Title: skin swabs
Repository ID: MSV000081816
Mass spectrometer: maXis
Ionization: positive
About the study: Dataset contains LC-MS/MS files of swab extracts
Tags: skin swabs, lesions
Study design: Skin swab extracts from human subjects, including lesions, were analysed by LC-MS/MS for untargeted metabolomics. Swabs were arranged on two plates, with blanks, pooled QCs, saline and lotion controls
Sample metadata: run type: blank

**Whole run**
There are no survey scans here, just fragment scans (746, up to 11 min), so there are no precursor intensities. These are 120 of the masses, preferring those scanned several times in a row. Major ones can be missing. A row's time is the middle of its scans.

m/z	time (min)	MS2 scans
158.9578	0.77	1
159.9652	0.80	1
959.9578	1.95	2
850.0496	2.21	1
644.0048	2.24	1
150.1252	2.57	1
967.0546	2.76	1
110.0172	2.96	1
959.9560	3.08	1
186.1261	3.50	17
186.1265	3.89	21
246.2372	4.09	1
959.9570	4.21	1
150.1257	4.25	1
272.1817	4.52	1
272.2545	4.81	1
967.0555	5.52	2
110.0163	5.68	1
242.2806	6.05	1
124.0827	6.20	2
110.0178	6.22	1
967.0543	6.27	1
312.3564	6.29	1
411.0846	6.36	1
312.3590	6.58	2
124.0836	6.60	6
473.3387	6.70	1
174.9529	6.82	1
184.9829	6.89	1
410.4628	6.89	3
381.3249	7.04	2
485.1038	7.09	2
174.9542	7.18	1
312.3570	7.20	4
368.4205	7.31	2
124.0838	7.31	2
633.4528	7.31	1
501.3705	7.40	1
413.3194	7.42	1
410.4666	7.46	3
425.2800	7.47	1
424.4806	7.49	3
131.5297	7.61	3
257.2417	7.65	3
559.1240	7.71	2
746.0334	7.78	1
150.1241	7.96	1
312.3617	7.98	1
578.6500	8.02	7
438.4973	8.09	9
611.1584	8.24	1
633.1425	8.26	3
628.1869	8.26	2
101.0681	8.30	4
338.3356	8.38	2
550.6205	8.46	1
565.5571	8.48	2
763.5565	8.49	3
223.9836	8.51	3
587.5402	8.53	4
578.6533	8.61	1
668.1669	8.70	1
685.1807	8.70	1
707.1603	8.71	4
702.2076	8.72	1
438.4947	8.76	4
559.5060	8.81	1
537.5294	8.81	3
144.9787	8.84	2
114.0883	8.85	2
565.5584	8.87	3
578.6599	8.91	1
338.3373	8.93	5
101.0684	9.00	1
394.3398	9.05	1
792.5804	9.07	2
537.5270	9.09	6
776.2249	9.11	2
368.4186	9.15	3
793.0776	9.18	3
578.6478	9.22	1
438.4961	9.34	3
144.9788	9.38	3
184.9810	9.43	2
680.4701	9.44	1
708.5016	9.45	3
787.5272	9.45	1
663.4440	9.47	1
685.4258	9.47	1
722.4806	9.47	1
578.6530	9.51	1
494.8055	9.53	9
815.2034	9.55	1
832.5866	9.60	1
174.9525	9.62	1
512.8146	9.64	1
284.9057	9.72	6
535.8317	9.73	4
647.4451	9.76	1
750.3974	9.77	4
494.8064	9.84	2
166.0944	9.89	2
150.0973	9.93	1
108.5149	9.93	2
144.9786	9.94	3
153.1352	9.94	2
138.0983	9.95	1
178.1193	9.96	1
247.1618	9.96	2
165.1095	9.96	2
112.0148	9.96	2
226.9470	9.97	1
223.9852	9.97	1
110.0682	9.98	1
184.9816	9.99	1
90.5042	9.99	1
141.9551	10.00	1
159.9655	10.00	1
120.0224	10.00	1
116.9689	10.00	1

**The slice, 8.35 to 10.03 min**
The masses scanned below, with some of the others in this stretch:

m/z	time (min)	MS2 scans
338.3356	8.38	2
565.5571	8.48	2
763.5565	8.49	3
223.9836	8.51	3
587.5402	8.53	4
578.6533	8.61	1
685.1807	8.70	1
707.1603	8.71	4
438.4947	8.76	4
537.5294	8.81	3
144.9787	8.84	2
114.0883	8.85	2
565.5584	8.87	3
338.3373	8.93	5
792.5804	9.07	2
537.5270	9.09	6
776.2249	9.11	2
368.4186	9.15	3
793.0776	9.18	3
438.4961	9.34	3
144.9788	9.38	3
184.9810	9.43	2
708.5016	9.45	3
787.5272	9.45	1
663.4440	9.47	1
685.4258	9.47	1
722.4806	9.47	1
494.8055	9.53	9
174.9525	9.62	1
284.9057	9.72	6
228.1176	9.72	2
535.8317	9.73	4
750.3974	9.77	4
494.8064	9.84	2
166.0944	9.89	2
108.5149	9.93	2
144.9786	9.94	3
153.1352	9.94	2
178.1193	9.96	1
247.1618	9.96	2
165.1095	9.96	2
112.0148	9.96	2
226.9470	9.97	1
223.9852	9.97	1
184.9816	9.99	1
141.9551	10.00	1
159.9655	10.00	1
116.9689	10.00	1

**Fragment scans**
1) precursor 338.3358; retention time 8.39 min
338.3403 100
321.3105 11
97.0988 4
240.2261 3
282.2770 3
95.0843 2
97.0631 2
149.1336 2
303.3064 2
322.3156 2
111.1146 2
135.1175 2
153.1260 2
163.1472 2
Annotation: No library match. No confident formula. Mass differences fit NH3 to 321.3105. Fragments with one fitting formula: 135.1175 C10H15+.

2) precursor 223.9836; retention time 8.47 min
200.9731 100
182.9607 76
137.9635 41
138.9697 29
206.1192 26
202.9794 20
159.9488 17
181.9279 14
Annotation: Reads as inorganic or metal-containing ion. (p = 0.80)

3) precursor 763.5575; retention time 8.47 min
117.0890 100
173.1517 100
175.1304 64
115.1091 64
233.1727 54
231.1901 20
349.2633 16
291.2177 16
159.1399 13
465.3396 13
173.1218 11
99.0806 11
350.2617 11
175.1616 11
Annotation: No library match. No confident formula.

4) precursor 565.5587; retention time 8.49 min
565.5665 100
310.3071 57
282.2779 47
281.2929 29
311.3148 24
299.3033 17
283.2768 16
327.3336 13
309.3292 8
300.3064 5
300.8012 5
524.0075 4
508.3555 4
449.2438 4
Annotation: [M+H]+ of C36H72N2O2; probably N-[2-(hexadecanoylamino)ethyl]octadecanamide, CCCCCCCCCCCCCCCCCC(=O)NCCNC(=O)CCCCCCCCCCCCCCC or a near isomer. (p = 0.71).
Fragment ions: 565.5665 precursor; 327.3336 C20H43N2O+; 310.3071 C20H40NO+; 309.3292 C20H41N2+; 299.3033 C18H39N2O+; 283.2768 C17H35N2O+; 282.2779 C18H36NO+; 281.2929 C18H37N2+

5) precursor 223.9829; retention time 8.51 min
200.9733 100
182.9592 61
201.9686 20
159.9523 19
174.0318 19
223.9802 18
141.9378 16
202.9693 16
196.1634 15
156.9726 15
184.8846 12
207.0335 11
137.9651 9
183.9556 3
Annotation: Reads as inorganic or metal-containing ion. A better scan would help confirm this. (p = 0.77)

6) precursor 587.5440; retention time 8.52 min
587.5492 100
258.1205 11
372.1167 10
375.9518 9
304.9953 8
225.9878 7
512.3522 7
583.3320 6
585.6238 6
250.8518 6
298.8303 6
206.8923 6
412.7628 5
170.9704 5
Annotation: Comes out with scan 4, and together they fit one molecule, C36H72N2O2, as [M+H]+ there and [M+Na]+ here. That would make the ion C36H72N2NaO2+.

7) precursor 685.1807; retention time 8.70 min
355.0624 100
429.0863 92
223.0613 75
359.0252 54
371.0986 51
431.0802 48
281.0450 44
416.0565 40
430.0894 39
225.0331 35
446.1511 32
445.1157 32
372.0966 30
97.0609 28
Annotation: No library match. Candidate ion formulas, none certain: C24H38NaO21+, score 0.19; C33H33O16+, score 0.09.

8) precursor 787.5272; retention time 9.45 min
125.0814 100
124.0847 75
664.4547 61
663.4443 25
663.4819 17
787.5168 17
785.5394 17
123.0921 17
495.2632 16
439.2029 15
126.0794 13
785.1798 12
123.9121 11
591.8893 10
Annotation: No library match. No confident formula. Fragments with one fitting formula: 123.0921 C7H11N2+.

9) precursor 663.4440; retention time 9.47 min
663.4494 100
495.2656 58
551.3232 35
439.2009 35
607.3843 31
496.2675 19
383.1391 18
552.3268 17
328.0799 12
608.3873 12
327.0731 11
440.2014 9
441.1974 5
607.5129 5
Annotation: [M+H]+ of C42H63O4P, probably Tris(2,4-di-tert-butylphenyl)phosphate, CC(C)(C)c1ccc(OP(=O)(Oc2ccc(C(C)(C)C)cc2C(C)(C)C)Oc2ccc(C(C)(C)C)cc2C(C)(C)C)c(C(C)(C)C)c1. (p = 0.81). Likely class: Organic phosphoric acids and derivatives.
Candidates for C42H63O4P [M+H]+, with the chance of each: Tris(2,4-di-tert-butylphenyl)phosphate, CC(C)(C)c1ccc(OP(=O)(Oc2ccc(C(C)(C)C)cc2C(C)(C)C)Oc2ccc(C(C)(C)C)cc2C(C)(C)C)c(C(C)(C)C)c1 0.81; none of these 0.19
Fragment ions: 663.4494 precursor; 607.3843 C38H56O4P+ (loss of C4H8); 551.3232 C34H48O4P+; 495.2656 C30H40O4P+; 439.2009 C26H32O4P+; 383.1391 C22H24O4P+

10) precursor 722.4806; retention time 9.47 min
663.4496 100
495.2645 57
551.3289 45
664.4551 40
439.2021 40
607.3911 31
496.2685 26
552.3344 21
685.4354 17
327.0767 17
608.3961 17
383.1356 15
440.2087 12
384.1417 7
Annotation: Ion formula probably C44H69NO5P+. (p = 0.58).
Fragment ions: 663.4496 C42H64O4P+ (loss of C2H5NO); 607.3911 C38H56O4P+; 551.3289 C34H48O4P+; 495.2645 C30H40O4P+; 439.2021 C26H32O4P+; 383.1356 C22H24O4P+

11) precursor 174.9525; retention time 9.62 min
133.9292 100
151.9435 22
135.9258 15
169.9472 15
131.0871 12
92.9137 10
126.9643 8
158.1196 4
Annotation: Reads as inorganic or metal-containing ion. A better scan would help confirm this. (p = 0.78)

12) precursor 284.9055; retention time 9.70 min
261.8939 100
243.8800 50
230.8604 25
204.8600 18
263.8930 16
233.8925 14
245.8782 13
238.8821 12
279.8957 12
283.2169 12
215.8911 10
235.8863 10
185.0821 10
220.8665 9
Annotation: Reads as inorganic or metal-containing ion. A better scan would help confirm this. (p = 0.78)

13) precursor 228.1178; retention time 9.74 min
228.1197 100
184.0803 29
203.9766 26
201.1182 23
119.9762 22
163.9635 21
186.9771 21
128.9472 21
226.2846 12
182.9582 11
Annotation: Ion formula probably C9H19NNaO4+. Another ion of the same compound would help confirm this. Much of the strong signal is not assigned to this ion.

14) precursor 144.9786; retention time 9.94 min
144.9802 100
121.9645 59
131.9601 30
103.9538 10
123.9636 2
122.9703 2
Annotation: Reads as inorganic or metal-containing ion. (p = 0.80)

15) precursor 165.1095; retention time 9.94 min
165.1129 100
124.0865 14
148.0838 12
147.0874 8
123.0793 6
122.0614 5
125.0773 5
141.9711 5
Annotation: Ion formula probably C6H14N4Na+. A better scan would help confirm this.

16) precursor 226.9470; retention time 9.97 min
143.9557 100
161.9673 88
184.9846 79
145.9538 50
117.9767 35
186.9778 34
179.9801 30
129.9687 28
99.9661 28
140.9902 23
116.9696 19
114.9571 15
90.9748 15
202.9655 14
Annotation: Reads as inorganic or metal-containing ion. (p = 0.80)

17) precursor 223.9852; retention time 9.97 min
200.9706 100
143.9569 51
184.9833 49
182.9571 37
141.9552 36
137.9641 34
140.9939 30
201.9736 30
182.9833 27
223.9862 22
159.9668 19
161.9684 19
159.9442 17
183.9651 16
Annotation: Reads as inorganic or metal-containing ion. A better scan would help confirm this. (p = 0.75)

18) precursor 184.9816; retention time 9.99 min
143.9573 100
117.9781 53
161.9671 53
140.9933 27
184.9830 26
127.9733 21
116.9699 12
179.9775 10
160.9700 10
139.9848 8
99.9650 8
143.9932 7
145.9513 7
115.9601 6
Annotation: Reads as inorganic or metal-containing ion. (p = 0.80)

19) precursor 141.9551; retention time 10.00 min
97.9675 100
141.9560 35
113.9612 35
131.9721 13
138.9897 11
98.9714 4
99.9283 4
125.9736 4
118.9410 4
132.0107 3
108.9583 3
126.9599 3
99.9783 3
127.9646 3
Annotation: Reads as inorganic or metal-containing ion. (p = 0.80)

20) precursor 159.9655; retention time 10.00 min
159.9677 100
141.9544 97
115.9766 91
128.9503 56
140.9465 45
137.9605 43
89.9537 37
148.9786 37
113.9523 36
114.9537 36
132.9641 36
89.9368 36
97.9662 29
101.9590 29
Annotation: Reads as inorganic or metal-containing ion. A better scan would help confirm this. (p = 0.76)

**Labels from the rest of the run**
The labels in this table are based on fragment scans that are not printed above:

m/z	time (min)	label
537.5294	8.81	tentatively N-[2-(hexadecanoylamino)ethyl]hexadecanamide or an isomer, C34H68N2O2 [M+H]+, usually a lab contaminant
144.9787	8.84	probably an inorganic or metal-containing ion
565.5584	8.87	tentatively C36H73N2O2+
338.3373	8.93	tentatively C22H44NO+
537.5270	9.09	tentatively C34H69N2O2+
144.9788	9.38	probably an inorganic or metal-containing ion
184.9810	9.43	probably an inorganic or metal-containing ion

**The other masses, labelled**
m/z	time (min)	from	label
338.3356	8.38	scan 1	not assigned
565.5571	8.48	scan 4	likely N-[2-(hexadecanoylamino)ethyl]octadecanamide or an isomer, C36H72N2O2 [M+H]+, usually a lab contaminant
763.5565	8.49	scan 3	not assigned
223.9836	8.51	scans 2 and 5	probably an inorganic or metal-containing ion
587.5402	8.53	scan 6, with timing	probably [M+Na]+ of the molecule that gives 565.5571 (likely N-[2-(hexadecanoylamino)ethyl]octadecanamide or an isomer), usually a lab contaminant
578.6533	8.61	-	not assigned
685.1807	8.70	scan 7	not assigned
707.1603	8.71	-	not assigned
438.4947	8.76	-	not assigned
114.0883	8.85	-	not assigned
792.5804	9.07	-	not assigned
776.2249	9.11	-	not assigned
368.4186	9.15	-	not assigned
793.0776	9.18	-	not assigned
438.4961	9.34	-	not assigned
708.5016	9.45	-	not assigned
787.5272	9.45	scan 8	not assigned
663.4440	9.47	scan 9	likely Tris(2,4-di-tert-butylphenyl)phosphate, C42H63O4P [M+H]+, usually a lab contaminant
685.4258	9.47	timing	probably [M+Na]+ of the molecule that gives 663.4440 (likely Tris(2,4-di-tert-butylphenyl)phosphate), usually a lab contaminant
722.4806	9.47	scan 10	tentatively C44H69NO5P+
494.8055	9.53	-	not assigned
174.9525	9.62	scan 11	probably an inorganic or metal-containing ion
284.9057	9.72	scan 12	probably an inorganic or metal-containing ion
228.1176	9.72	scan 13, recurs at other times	tentatively C9H19NNaO4+ (the spectrum may be mixed) (perhaps background, or a peak's tail)
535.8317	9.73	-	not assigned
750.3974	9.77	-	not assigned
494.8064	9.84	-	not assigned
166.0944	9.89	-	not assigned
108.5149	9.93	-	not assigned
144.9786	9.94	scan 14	probably an inorganic or metal-containing ion
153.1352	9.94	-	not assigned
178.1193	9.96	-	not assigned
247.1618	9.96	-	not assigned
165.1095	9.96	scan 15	tentatively C6H14N4Na+
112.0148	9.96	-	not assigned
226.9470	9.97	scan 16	probably an inorganic or metal-containing ion
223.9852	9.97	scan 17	probably an inorganic or metal-containing ion
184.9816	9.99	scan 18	probably an inorganic or metal-containing ion
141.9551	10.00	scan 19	probably an inorganic or metal-containing ion
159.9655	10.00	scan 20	probably an inorganic or metal-containing ion
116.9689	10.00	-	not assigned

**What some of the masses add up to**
- At 8.48 min, 2 masses probably come from one molecule, likely N-[2-(hexadecanoylamino)ethyl]octadecanamide or an isomer (C36H72N2O2), usually a lab contaminant: 565.5571 [M+H]+ and 587.5402 [M+Na]+.
- At 9.47 min, 2 masses probably come from one molecule, likely Tris(2,4-di-tert-butylphenyl)phosphate (C42H63O4P), usually a lab contaminant: 663.4440 [M+H]+ and 685.4258 [M+Na]+.